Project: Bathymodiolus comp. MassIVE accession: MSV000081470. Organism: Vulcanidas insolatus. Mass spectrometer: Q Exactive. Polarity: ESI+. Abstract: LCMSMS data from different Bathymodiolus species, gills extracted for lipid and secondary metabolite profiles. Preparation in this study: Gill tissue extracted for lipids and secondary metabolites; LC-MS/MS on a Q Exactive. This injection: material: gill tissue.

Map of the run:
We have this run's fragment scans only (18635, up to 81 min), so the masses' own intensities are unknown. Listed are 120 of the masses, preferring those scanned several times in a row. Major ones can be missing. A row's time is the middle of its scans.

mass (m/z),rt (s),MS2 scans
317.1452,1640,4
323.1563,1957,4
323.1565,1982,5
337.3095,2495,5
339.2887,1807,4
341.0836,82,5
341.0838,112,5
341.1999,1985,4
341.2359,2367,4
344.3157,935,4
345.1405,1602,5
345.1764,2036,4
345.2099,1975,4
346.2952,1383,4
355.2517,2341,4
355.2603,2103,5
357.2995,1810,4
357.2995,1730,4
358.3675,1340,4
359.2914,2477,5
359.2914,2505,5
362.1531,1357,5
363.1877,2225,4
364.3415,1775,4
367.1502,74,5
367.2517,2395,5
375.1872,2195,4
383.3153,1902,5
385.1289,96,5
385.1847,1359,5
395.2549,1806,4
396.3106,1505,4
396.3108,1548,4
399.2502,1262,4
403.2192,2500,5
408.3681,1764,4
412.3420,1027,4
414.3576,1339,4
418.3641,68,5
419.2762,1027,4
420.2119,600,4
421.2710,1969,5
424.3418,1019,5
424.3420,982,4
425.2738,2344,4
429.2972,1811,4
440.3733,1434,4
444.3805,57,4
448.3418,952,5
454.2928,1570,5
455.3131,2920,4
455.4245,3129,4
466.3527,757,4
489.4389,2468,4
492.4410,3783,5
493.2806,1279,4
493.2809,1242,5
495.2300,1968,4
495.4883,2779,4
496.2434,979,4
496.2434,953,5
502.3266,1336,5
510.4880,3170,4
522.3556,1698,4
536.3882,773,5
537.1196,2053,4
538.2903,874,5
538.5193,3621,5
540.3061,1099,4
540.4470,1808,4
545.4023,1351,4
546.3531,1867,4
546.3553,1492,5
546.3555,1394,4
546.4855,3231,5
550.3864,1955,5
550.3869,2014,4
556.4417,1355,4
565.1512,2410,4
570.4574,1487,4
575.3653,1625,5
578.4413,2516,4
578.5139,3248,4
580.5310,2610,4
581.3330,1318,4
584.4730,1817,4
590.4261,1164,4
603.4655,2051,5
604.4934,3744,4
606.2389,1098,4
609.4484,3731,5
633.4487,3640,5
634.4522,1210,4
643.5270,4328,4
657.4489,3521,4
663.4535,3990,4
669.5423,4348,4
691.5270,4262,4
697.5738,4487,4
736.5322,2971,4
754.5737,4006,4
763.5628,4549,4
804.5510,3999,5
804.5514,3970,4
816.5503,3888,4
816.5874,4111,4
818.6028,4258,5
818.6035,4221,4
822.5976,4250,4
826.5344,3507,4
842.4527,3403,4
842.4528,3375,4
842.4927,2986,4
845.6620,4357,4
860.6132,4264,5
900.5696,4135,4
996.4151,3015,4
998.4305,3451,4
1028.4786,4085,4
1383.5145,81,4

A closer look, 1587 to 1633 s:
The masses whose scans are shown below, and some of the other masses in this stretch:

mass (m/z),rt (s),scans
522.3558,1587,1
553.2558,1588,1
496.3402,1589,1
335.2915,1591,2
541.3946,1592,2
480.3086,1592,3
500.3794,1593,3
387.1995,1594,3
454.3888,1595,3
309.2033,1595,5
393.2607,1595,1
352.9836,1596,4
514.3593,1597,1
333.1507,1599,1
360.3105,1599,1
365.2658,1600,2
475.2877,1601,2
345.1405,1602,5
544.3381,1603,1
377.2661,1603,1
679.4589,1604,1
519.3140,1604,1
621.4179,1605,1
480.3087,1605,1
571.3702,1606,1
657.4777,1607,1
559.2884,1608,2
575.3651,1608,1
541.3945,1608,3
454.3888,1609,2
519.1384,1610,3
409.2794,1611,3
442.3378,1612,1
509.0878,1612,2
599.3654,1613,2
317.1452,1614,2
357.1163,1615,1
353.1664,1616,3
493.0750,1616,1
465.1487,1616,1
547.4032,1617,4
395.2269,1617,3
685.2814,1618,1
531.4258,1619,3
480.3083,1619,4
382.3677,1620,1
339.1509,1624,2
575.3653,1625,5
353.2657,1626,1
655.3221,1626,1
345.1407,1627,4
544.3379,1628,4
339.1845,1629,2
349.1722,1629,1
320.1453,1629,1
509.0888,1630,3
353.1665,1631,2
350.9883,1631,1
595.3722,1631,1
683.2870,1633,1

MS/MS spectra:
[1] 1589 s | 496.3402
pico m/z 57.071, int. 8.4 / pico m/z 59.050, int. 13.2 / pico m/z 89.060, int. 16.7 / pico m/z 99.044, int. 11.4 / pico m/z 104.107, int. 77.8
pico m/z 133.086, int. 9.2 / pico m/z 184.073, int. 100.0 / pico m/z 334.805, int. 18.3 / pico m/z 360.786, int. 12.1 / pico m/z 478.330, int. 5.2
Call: lysophosphatidylcholine; LPC 16:0; C24H50NO7P; [M+H]+. The spectrum gives chain length, not branching or attachment site.
Peak formulas, by exact mass:
478.330 C24H49NO6P+ (H2O lost)
184.073 C5H15NO4P+
104.107 C5H14NO+
99.044 C5H7O2+
59.050 C3H7O+
57.071 C4H9+

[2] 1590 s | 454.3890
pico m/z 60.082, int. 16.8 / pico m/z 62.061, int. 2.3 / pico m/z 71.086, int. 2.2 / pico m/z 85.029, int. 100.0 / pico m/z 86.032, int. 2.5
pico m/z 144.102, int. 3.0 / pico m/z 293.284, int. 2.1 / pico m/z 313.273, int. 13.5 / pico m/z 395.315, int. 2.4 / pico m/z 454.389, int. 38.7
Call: Lipid: CAR 20:1 (C27H51NO4, [M+H]+).
Peak formulas, by exact mass:
454.389 C27H52NO4+ precursor
85.029 C4H5O2+
60.082 C3H10N+

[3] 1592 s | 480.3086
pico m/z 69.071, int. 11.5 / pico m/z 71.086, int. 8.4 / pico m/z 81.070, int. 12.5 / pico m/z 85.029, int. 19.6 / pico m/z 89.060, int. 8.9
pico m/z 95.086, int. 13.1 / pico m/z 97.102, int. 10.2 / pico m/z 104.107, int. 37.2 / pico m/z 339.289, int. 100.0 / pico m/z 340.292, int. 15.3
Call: LPE 18:1, C23H46NO7P, [M+H]+; lysophosphatidylethanolamine by its class-specific fragments. Double-bond position and branching are not determined.
Peak formulas, by exact mass:
97.102 C7H13+
95.086 C7H11+
89.060 C4H9O2+
85.029 C4H5O2+
81.070 C6H9+
71.086 C5H11+
69.071 C5H9+

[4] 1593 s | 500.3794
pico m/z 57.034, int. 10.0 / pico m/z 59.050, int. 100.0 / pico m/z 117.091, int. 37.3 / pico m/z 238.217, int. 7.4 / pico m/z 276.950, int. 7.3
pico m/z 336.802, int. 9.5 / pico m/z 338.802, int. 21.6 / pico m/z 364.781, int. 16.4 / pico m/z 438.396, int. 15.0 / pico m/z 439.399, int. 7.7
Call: [M+NH4]+ of C24H50O9: PPG (8), CC(O)COC(C)COC(C)COC(C)COC(C)COC(C)COC(C)COC(C)CO, or an isomer much like it. Confidence 0.95. Class: Organooxygen compounds.
Peak formulas, by exact mass:
238.217 C15H28NO+
117.091 C6H13O2+
59.050 C3H7O+
57.034 C3H5O+
Candidates for C24H50O9 [M+NH4]+, with the chance of each:
PPG (8), CC(O)COC(C)COC(C)COC(C)COC(C)COC(C)COC(C)COC(C)CO, p=0.36
CC(O)COC(C)COC(C)COC(C)COCC(C)OCC(C)OCC(C)OCC(C)O, p=0.10
none of these, p=0.54

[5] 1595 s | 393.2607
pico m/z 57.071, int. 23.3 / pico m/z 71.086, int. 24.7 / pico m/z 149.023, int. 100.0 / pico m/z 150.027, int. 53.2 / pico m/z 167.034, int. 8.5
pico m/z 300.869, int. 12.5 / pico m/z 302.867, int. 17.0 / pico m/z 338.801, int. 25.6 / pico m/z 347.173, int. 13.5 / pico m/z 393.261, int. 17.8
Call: Fragments with one fitting formula: 149.023 C8H5O3+, 71.086 C5H11+.

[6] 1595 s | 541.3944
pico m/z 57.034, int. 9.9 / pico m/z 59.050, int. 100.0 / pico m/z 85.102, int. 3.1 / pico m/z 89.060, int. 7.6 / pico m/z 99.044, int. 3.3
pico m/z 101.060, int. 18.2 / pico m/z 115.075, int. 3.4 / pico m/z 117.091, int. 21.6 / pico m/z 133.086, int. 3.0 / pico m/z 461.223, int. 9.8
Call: [M+H]+ of C27H56O10: PPG (9), CC(O)COC(C)COC(C)COC(C)COC(C)COC(C)COC(C)COC(C)COC(C)CO, or an isomer much like it. Confidence 0.90. Class: Organooxygen compounds.
Peak formulas, by exact mass:
117.091 C6H13O2+
101.060 C5H9O2+
89.060 C4H9O2+
59.050 C3H7O+
57.034 C3H5O+
Candidates for C27H56O10 [M+H]+, with the chance of each:
PPG (9), CC(O)COC(C)COC(C)COC(C)COC(C)COC(C)COC(C)COC(C)COC(C)CO, p=0.46
none of these, p=0.54

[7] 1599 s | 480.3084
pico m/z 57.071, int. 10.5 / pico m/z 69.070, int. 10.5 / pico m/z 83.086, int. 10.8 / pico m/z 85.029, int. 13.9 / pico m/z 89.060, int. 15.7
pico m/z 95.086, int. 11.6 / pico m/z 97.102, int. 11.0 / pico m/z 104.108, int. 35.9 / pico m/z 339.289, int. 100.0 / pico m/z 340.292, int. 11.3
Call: [M+H]+ of LPE 18:1, C23H46NO7P (rule-based lipid annotation).
Peak formulas, by exact mass:
97.102 C7H13+
95.086 C7H11+
89.060 C4H9O2+
85.029 C4H5O2+
83.086 C6H11+
69.070 C5H9+
57.071 C4H9+

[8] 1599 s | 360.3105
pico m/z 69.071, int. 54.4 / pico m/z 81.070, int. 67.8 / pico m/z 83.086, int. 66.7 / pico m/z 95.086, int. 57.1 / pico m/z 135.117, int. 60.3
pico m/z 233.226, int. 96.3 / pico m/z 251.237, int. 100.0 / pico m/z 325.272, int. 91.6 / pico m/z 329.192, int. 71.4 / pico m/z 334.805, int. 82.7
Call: Ion formula C20H42NO4+; adduct and structure open. Confidence 1.00.
Peak formulas, by exact mass:
251.237 C17H31O+
135.117 C10H15+
95.086 C7H11+
83.086 C6H11+
81.070 C6H9+
69.071 C5H9+

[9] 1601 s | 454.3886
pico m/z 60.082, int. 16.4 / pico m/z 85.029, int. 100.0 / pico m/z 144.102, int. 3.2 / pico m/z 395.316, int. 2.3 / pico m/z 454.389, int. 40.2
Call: Lipid: CAR 20:1 (C27H51NO4, [M+H]+). The chain is known only by its carbons and double bonds.
Peak formulas, by exact mass:
454.389 C27H52NO4+ precursor
85.029 C4H5O2+
60.082 C3H10N+

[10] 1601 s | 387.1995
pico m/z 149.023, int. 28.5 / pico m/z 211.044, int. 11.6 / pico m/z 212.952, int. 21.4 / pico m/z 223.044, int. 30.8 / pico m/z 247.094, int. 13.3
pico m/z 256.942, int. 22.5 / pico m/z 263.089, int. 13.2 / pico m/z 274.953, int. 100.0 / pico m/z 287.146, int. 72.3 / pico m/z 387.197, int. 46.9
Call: Fragments with one fitting formula: 149.023 C8H5O3+.

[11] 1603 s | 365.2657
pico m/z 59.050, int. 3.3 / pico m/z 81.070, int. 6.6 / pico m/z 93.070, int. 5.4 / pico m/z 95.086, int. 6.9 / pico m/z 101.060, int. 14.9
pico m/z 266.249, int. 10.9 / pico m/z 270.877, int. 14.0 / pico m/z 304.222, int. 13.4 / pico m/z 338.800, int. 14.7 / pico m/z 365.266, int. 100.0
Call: Tentatively the lipid MG 17:1 (C20H38O4, [M+Na]+). Another ion of the same compound would help confirm this. Confidence 0.76.
Peak formulas, by exact mass:
365.266 C20H38NaO4+ precursor
101.060 C5H9O2+
95.086 C7H11+
93.070 C7H9+
81.070 C6H9+
59.050 C3H7O+

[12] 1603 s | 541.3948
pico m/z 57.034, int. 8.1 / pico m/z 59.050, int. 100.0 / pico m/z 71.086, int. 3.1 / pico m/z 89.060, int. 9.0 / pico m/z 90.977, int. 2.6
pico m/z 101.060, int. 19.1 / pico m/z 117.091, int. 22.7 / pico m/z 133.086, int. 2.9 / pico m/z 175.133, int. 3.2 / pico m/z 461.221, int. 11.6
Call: [M+H]+ of C27H56O10: PPG (9), CC(O)COC(C)COC(C)COC(C)COC(C)COC(C)COC(C)COC(C)COC(C)CO, or an isomer much like it. Confidence 0.90.
Peak formulas, by exact mass:
117.091 C6H13O2+
101.060 C5H9O2+
89.060 C4H9O2+
59.050 C3H7O+
57.034 C3H5O+
Candidates for C27H56O10 [M+H]+, with the chance of each:
PPG (9), CC(O)COC(C)COC(C)COC(C)COC(C)COC(C)COC(C)COC(C)COC(C)CO, p=0.46
none of these, p=0.54

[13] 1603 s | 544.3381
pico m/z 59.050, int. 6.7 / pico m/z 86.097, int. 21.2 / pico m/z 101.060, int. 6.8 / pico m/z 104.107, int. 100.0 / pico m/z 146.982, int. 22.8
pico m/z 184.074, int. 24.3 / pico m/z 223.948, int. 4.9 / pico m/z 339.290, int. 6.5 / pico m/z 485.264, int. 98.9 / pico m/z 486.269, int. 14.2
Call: [M+Na]+ of C26H52NO7P. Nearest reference: LPC 18:1; the fit is partial. Double-bond position and branching are not determined. Class: lysophosphatidylcholine.
Peak formulas, by exact mass:
485.264 C23H43NaO7P+ (C3H9N lost)
339.290 C21H39O3+
146.982 C2H5NaO4P+
104.107 C5H14NO+
86.097 C5H12N+

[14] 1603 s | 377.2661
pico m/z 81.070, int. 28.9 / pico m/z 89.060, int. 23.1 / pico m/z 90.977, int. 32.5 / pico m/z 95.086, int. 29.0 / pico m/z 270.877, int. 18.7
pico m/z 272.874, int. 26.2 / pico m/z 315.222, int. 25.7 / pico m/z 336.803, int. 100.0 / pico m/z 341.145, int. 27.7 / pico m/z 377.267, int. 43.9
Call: Tentative composition C21H38NaO4+. This spectrum alone may not be enough to confirm it. Much of the strong signal is not assigned to this ion.

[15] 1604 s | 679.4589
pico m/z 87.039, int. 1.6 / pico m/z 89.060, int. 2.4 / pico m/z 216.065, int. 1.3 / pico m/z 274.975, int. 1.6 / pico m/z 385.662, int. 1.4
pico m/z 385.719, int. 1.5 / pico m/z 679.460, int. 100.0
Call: Tentative composition C33H68NaO12+. Another ion of the same compound would help confirm this.

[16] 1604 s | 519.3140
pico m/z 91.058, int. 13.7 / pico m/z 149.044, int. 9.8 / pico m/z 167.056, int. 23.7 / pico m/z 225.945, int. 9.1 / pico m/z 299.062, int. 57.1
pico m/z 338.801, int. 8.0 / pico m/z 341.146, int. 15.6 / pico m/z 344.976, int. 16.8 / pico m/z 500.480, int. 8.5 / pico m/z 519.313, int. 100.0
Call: Likely siloxane background ion. Confidence 0.95.

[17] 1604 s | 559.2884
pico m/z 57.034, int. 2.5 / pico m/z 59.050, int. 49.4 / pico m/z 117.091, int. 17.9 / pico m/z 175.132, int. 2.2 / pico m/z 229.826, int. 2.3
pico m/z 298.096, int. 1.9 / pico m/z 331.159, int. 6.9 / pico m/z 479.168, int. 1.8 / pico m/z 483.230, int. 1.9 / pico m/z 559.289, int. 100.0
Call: Fragments with one fitting formula: 117.091 C6H13O2+, 59.050 C3H7O+, 57.034 C3H5O+.

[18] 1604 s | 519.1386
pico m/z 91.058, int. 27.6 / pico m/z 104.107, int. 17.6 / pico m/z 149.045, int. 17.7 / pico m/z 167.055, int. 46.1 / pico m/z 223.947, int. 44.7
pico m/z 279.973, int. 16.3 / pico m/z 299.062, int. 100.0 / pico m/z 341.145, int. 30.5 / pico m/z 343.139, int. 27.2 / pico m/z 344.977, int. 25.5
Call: Likely siloxane background ion. A better scan would help confirm this. Confidence 0.93.

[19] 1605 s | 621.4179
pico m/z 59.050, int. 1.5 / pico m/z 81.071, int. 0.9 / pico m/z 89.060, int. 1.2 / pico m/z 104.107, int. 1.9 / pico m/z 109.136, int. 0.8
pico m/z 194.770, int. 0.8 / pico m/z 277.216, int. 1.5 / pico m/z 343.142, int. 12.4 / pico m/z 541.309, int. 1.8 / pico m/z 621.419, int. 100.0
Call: Ion formula C30H62NaO11+; adduct and structure open. Another ion of the same compound would help confirm this.

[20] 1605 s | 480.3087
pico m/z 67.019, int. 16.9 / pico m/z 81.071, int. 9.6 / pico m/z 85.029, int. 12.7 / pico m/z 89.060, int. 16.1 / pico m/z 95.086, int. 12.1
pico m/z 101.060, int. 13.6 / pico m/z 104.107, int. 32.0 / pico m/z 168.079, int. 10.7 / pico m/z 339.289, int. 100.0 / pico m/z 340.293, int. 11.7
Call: [M+H]+ of LPE 18:1, C23H46NO7P (rule-based lipid annotation).
Peak formulas, by exact mass:
168.079 C5H15NO3P+
101.060 C5H9O2+
95.086 C7H11+
89.060 C4H9O2+
85.029 C4H5O2+
81.071 C6H9+

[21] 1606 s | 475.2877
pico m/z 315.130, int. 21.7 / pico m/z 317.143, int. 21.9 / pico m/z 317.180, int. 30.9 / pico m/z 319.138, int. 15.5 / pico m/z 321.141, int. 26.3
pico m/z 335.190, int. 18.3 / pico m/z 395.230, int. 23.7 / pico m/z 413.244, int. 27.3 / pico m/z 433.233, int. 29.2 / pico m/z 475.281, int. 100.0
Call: Unassigned.

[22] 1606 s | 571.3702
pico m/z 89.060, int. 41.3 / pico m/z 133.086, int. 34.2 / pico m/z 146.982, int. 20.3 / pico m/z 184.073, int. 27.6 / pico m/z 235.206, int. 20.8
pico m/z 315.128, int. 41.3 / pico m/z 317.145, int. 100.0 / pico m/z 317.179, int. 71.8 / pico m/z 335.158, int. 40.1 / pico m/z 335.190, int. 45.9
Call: Fragments with one fitting formula: 133.086 C6H13O3+, 89.060 C4H9O2+.

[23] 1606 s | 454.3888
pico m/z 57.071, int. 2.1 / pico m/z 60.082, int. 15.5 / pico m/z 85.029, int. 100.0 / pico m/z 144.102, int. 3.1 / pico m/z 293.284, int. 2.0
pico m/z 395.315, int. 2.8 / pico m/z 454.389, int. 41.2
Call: CAR 20:1, C27H51NO4, [M+H]+; acylcarnitine by its class-specific fragments. Double-bond position and branching are not determined.
Peak formulas, by exact mass:
454.389 C27H52NO4+ precursor
85.029 C4H5O2+
60.082 C3H10N+

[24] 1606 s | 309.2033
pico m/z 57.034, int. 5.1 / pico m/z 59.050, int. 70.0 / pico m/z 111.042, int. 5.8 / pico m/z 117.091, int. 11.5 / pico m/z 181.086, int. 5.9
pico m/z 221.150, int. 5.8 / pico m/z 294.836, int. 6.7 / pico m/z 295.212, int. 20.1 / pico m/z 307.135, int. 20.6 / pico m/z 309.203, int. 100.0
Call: [M+Na]+ of C16H30O4; best candidate, uncertain: 2,2,4-Trimethyl-1,3-pentadienol diisobutyrate, CC(C)C(=O)OCC(C)(C)C(OC(=O)C(C)C)C(C)C. Confidence 0.51.
Peak formulas, by exact mass:
309.203 C16H30NaO4+ precursor
117.091 C6H13O2+ (C10H17NaO2 lost)
111.042 C4H8NaO2+ (C12H22O2 lost)
59.050 C3H7O+
57.034 C3H5O+
Candidates for C16H30O4 [M+Na]+, with the chance of each:
2,2,4-Trimethyl-1,3-pentadienol diisobutyrate, CC(C)C(=O)OCC(C)(C)C(OC(=O)C(C)C)C(C)C, p=0.51
none of these, p=0.49

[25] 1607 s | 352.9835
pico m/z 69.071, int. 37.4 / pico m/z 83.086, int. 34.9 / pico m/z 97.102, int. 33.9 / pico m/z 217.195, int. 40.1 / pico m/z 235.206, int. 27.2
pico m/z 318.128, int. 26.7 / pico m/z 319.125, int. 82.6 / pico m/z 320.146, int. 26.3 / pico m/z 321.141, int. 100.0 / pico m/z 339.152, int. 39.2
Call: Fragments with one fitting formula: 97.102 C7H13+, 83.086 C6H11+, 69.071 C5H9+.

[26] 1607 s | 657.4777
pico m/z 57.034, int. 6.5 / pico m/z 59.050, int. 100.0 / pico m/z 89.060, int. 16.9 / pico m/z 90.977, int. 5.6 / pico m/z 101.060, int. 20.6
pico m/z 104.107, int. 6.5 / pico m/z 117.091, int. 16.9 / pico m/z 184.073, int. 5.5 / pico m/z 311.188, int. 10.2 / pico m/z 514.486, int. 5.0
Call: Likely PPG (11), CC(O)COC(C)COC(C)COC(C)COC(C)COC(C)COC(C)COC(C)COC(C)COC(C)COC(C)CO (C33H68O12, [M+H]+). Confidence 0.88. Class: Organooxygen compounds.
Peak formulas, by exact mass:
117.091 C6H13O2+
101.060 C5H9O2+
89.060 C4H9O2+ (*COC(C)CO)
59.050 C3H7O+
57.034 C3H5O+
Candidates for C33H68O12 [M+H]+, with the chance of each:
PPG (11), CC(O)COC(C)COC(C)COC(C)COC(C)COC(C)COC(C)COC(C)COC(C)COC(C)COC(C)CO, p=0.88
none of these, p=0.12

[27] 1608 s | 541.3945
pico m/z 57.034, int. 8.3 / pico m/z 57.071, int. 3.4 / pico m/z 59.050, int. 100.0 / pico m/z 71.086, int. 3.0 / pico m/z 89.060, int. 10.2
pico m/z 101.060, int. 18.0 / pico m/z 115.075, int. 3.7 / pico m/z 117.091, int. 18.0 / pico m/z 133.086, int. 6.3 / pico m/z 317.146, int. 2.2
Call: [M+H]+ of C27H56O10: PPG (9), CC(O)COC(C)COC(C)COC(C)COC(C)COC(C)COC(C)COC(C)COC(C)CO, or an isomer much like it. Confidence 0.90. Class: Organooxygen compounds.
Peak formulas, by exact mass:
133.086 C6H13O3+
117.091 C6H13O2+
101.060 C5H9O2+
89.060 C4H9O2+
59.050 C3H7O+
57.034 C3H5O+
Candidates for C27H56O10 [M+H]+, with the chance of each:
PPG (9), CC(O)COC(C)COC(C)COC(C)COC(C)COC(C)COC(C)COC(C)COC(C)CO, p=0.46
none of these, p=0.54

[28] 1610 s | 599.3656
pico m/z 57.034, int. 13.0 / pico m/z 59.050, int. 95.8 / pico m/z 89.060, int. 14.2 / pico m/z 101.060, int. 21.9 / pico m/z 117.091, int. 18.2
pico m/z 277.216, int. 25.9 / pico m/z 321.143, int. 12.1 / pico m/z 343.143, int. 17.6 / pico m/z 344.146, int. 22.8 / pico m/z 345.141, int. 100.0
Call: Fragments with one fitting formula: 117.091 C6H13O2+, 101.060 C5H9O2+, 89.060 C4H9O2+.

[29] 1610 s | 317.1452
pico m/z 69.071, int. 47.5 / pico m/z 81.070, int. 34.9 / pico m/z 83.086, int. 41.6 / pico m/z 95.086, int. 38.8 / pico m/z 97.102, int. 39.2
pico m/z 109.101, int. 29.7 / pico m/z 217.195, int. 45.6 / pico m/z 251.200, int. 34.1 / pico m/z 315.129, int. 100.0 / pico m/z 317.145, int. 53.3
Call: Tentative composition C22H22P+. Possibly formed in the source.

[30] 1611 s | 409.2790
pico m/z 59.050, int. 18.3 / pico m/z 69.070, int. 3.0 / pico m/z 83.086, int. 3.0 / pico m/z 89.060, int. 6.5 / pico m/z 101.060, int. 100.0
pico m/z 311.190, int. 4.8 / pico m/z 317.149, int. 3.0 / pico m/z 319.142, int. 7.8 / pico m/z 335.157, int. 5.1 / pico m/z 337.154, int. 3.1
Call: Likely formula C20H40O8 ([M+H]+, ion C20H41O8+). Confidence 0.92. Class: Carboxylic acids and derivatives.
Peak formulas, by exact mass:
101.060 C5H9O2+
89.060 C4H9O2+
59.050 C3H7O+

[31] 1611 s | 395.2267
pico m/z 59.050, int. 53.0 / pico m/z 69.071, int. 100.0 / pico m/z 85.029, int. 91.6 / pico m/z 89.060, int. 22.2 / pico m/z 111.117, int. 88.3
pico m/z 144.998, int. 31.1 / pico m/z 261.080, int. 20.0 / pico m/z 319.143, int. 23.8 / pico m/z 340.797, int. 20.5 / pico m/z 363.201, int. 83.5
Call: Neutral losses: CH4O to 363.201. Fragments with one fitting formula: 111.117 C8H15+, 89.060 C4H9O2+, 85.029 C4H5O2+, 69.071 C5H9+.

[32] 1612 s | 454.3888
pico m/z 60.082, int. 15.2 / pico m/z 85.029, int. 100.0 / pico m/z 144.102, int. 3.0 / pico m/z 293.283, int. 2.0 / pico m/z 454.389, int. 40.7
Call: Fragments are those of a acylcarnitine. Mass fits CAR 20:1, C27H51NO4, as [M+H]+. The chain is known only by its carbons and double bonds.
Peak formulas, by exact mass:
454.389 C27H52NO4+ precursor
85.029 C4H5O2+
60.082 C3H10N+

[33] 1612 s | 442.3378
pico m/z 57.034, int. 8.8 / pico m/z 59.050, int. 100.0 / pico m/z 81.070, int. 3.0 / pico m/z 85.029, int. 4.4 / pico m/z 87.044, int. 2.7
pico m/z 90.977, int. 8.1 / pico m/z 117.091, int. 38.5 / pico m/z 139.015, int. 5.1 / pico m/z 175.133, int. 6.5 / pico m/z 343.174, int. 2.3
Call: [M+NH4]+ of C21H44O8: PPG (7), CC(O)COC(C)COC(C)COC(C)COC(C)COC(C)COC(C)CO, or an isomer much like it. Confidence 0.91. Class: Organooxygen compounds.
Peak formulas, by exact mass:
175.133 C9H19O3+
117.091 C6H13O2+
85.029 C4H5O2+
59.050 C3H7O+
57.034 C3H5O+
Candidates for C21H44O8 [M+NH4]+, with the chance of each:
PPG (7), CC(O)COC(C)COC(C)COC(C)COC(C)COC(C)COC(C)CO, p=0.33
CC(O)COCC(C)OCC(C)OCC(C)OCC(C)OCC(C)OCC(C)O, p=0.06
none of these, p=0.61

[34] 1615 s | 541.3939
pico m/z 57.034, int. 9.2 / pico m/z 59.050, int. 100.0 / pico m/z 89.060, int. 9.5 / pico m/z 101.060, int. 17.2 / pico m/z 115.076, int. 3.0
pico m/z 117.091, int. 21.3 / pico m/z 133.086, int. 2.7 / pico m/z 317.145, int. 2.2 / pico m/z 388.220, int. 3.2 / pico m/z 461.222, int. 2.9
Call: [M+H]+ of C27H56O10: PPG (9), CC(O)COC(C)COC(C)COC(C)COC(C)COC(C)COC(C)COC(C)COC(C)CO, or an isomer much like it. Confidence 0.91. Class: Organooxygen compounds.
Peak formulas, by exact mass:
117.091 C6H13O2+
101.060 C5H9O2+
89.060 C4H9O2+
59.050 C3H7O+
57.034 C3H5O+
Candidates for C27H56O10 [M+H]+, with the chance of each:
PPG (9), CC(O)COC(C)COC(C)COC(C)COC(C)COC(C)COC(C)COC(C)COC(C)CO, p=0.46
none of these, p=0.54

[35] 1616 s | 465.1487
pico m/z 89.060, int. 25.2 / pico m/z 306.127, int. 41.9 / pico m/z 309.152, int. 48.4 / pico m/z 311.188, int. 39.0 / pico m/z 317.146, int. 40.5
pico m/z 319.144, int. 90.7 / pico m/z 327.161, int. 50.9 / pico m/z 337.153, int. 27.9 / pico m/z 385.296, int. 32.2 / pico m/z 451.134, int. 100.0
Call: Fragments with one fitting formula: 89.060 C4H9O2+.

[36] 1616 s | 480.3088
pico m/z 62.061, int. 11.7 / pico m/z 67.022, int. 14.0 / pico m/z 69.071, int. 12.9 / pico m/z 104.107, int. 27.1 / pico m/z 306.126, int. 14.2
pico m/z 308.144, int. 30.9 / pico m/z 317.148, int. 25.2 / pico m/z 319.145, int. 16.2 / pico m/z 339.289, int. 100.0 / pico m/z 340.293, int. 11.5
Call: LPE 18:1, C23H46NO7P, [M+H]+; lysophosphatidylethanolamine by its class-specific fragments. The chain is known only by its carbons and double bonds.
Peak formulas, by exact mass:
69.071 C5H9+
62.061 C2H8NO+

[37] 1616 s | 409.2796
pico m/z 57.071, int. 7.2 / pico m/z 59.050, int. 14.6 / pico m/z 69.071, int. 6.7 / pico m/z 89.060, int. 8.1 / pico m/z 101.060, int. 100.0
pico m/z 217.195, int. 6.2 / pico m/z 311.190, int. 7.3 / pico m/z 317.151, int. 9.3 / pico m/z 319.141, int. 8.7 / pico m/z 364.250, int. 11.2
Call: Likely formula C20H40O8 ([M+H]+, ion C20H41O8+). Confidence 0.90. Class: Carboxylic acids and derivatives.
Peak formulas, by exact mass:
101.060 C5H9O2+
89.060 C4H9O2+
69.071 C5H9+
59.050 C3H7O+
57.071 C4H9+

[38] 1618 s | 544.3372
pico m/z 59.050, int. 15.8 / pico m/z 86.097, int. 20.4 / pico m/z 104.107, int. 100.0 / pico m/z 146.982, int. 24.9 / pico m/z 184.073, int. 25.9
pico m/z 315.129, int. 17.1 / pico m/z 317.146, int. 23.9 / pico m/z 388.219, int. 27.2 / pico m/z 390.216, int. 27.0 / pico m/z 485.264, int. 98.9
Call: Level 3: C26H52NO7P | [M+Na]+ | LPC 18:1 or isomer. Compound class: lysophosphatidylcholine.
Peak formulas, by exact mass:
485.264 C23H43NaO7P+ (C3H9N lost)
146.982 C2H5NaO4P+
104.107 C5H14NO+
86.097 C5H12N+

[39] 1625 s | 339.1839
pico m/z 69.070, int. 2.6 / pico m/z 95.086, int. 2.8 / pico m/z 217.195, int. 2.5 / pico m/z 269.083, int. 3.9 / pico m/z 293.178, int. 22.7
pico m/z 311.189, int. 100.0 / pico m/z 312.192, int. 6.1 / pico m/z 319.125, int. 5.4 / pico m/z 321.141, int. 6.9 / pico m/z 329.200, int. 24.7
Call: Tentative formulas, best first: C18H28ClN2O2+ 0.20; C15H31O6S+ 0.13. Neutral losses: CO to 311.189.

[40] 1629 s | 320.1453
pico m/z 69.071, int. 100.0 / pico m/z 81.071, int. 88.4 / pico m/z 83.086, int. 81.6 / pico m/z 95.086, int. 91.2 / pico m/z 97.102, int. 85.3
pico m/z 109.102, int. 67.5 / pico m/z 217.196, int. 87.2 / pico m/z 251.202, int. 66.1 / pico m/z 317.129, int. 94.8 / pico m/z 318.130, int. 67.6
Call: Fragments with one fitting formula: 109.102 C8H13+.

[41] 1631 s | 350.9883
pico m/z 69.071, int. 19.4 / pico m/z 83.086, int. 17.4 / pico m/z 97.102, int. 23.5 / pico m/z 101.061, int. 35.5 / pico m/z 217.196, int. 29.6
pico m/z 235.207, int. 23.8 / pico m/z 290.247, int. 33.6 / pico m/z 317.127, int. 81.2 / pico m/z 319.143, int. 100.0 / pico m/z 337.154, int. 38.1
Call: Fragments with one fitting formula: 101.061 C5H9O2+, 97.102 C7H13+.

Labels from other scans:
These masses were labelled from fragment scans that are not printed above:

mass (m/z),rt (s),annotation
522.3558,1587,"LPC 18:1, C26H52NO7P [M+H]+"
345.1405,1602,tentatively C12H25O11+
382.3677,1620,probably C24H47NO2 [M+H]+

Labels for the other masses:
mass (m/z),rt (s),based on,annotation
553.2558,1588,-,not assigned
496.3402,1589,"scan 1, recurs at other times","LPC 16:0, C24H50NO7P [M+H]+ (perhaps background, or a peak's tail)"
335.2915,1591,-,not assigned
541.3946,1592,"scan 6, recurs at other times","PPG (9) or an isomer, C27H56O10 [M+H]+, usually a lab contaminant (perhaps background, or a peak's tail)"
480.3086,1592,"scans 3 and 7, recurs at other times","LPE 18:1, C23H46NO7P [M+H]+ (perhaps background, or a peak's tail)"
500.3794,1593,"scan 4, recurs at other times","PPG (8) or an isomer, C24H50O9 [M+NH4]+, usually a lab contaminant (perhaps background, or a peak's tail)"
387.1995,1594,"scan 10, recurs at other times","not assigned (perhaps background, or a peak's tail)"
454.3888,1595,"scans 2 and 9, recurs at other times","CAR 20:1, C27H51NO4 [M+H]+ (perhaps background, or a peak's tail)"
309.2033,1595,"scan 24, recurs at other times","tentatively 2,2,4-Trimethyl-1,3-pentadienol diisobutyrate, C16H30O4 [M+Na]+, usually a lab contaminant (perhaps background, or a peak's tail)"
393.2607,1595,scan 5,not assigned
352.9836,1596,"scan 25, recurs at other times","not assigned (perhaps background, or a peak's tail)"
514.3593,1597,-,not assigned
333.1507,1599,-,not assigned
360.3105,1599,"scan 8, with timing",probably [M+NH4]+ of the molecule that gives 365.2658 (tentatively MG 17:1)
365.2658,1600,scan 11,"tentatively MG 17:1, C20H38O4 [M+Na]+"
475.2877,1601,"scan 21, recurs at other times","not assigned (perhaps background, or a peak's tail)"
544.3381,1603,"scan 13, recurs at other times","tentatively LPC 18:1 or an isomer, C26H52NO7P [M+Na]+ (perhaps background, or a peak's tail)"
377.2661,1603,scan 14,tentatively C21H38NaO4+ (the spectrum may be mixed)
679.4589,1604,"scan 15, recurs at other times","tentatively C33H68NaO12+ (perhaps background, or a peak's tail)"
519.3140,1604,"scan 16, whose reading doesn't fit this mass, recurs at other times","not assigned (perhaps background, or a peak's tail)"
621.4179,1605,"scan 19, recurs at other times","probably C30H62NaO11+ (perhaps background, or a peak's tail)"
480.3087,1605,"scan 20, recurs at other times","LPE 18:1, C23H46NO7P [M+H]+ (perhaps background, or a peak's tail)"
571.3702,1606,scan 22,not assigned
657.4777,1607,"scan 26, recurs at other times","likely PPG (11), C33H68O12 [M+H]+, usually a lab contaminant (perhaps background, or a peak's tail)"
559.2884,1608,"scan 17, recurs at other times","not assigned (perhaps background, or a peak's tail)"
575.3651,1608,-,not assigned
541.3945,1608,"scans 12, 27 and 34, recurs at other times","PPG (9) or an isomer, C27H56O10 [M+H]+, usually a lab contaminant (perhaps background, or a peak's tail)"
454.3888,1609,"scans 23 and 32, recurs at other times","CAR 20:1, C27H51NO4 [M+H]+ (perhaps background, or a peak's tail)"
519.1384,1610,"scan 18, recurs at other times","probably a siloxane background ion (perhaps background, or a peak's tail)"
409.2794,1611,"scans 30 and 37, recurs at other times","probably C20H40O8 [M+H]+ (perhaps background, or a peak's tail)"
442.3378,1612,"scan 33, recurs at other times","PPG (7) or an isomer, C21H44O8 [M+NH4]+, usually a lab contaminant (perhaps background, or a peak's tail)"
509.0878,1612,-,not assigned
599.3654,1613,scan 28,not assigned
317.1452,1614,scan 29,tentatively C22H22P+
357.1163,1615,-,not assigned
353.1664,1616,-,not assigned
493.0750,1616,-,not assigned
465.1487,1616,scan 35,not assigned
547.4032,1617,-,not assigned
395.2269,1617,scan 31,not assigned
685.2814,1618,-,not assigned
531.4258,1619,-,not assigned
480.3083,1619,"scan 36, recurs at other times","LPE 18:1, C23H46NO7P [M+H]+ (perhaps background, or a peak's tail)"
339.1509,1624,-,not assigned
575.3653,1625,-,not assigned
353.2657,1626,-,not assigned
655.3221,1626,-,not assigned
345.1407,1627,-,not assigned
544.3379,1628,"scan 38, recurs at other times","tentatively LPC 18:1 or an isomer, C26H52NO7P [M+Na]+ (perhaps background, or a peak's tail)"
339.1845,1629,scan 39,not assigned
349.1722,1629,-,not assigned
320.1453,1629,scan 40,not assigned
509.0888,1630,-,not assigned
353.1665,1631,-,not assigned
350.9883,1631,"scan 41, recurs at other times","not assigned (perhaps background, or a peak's tail)"
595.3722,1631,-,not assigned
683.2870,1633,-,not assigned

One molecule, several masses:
- At 1600 s, 2 masses probably come from one molecule, tentatively MG 17:1 (C20H38O4): 365.2658 [M+Na]+ and 360.3105 [M+NH4]+.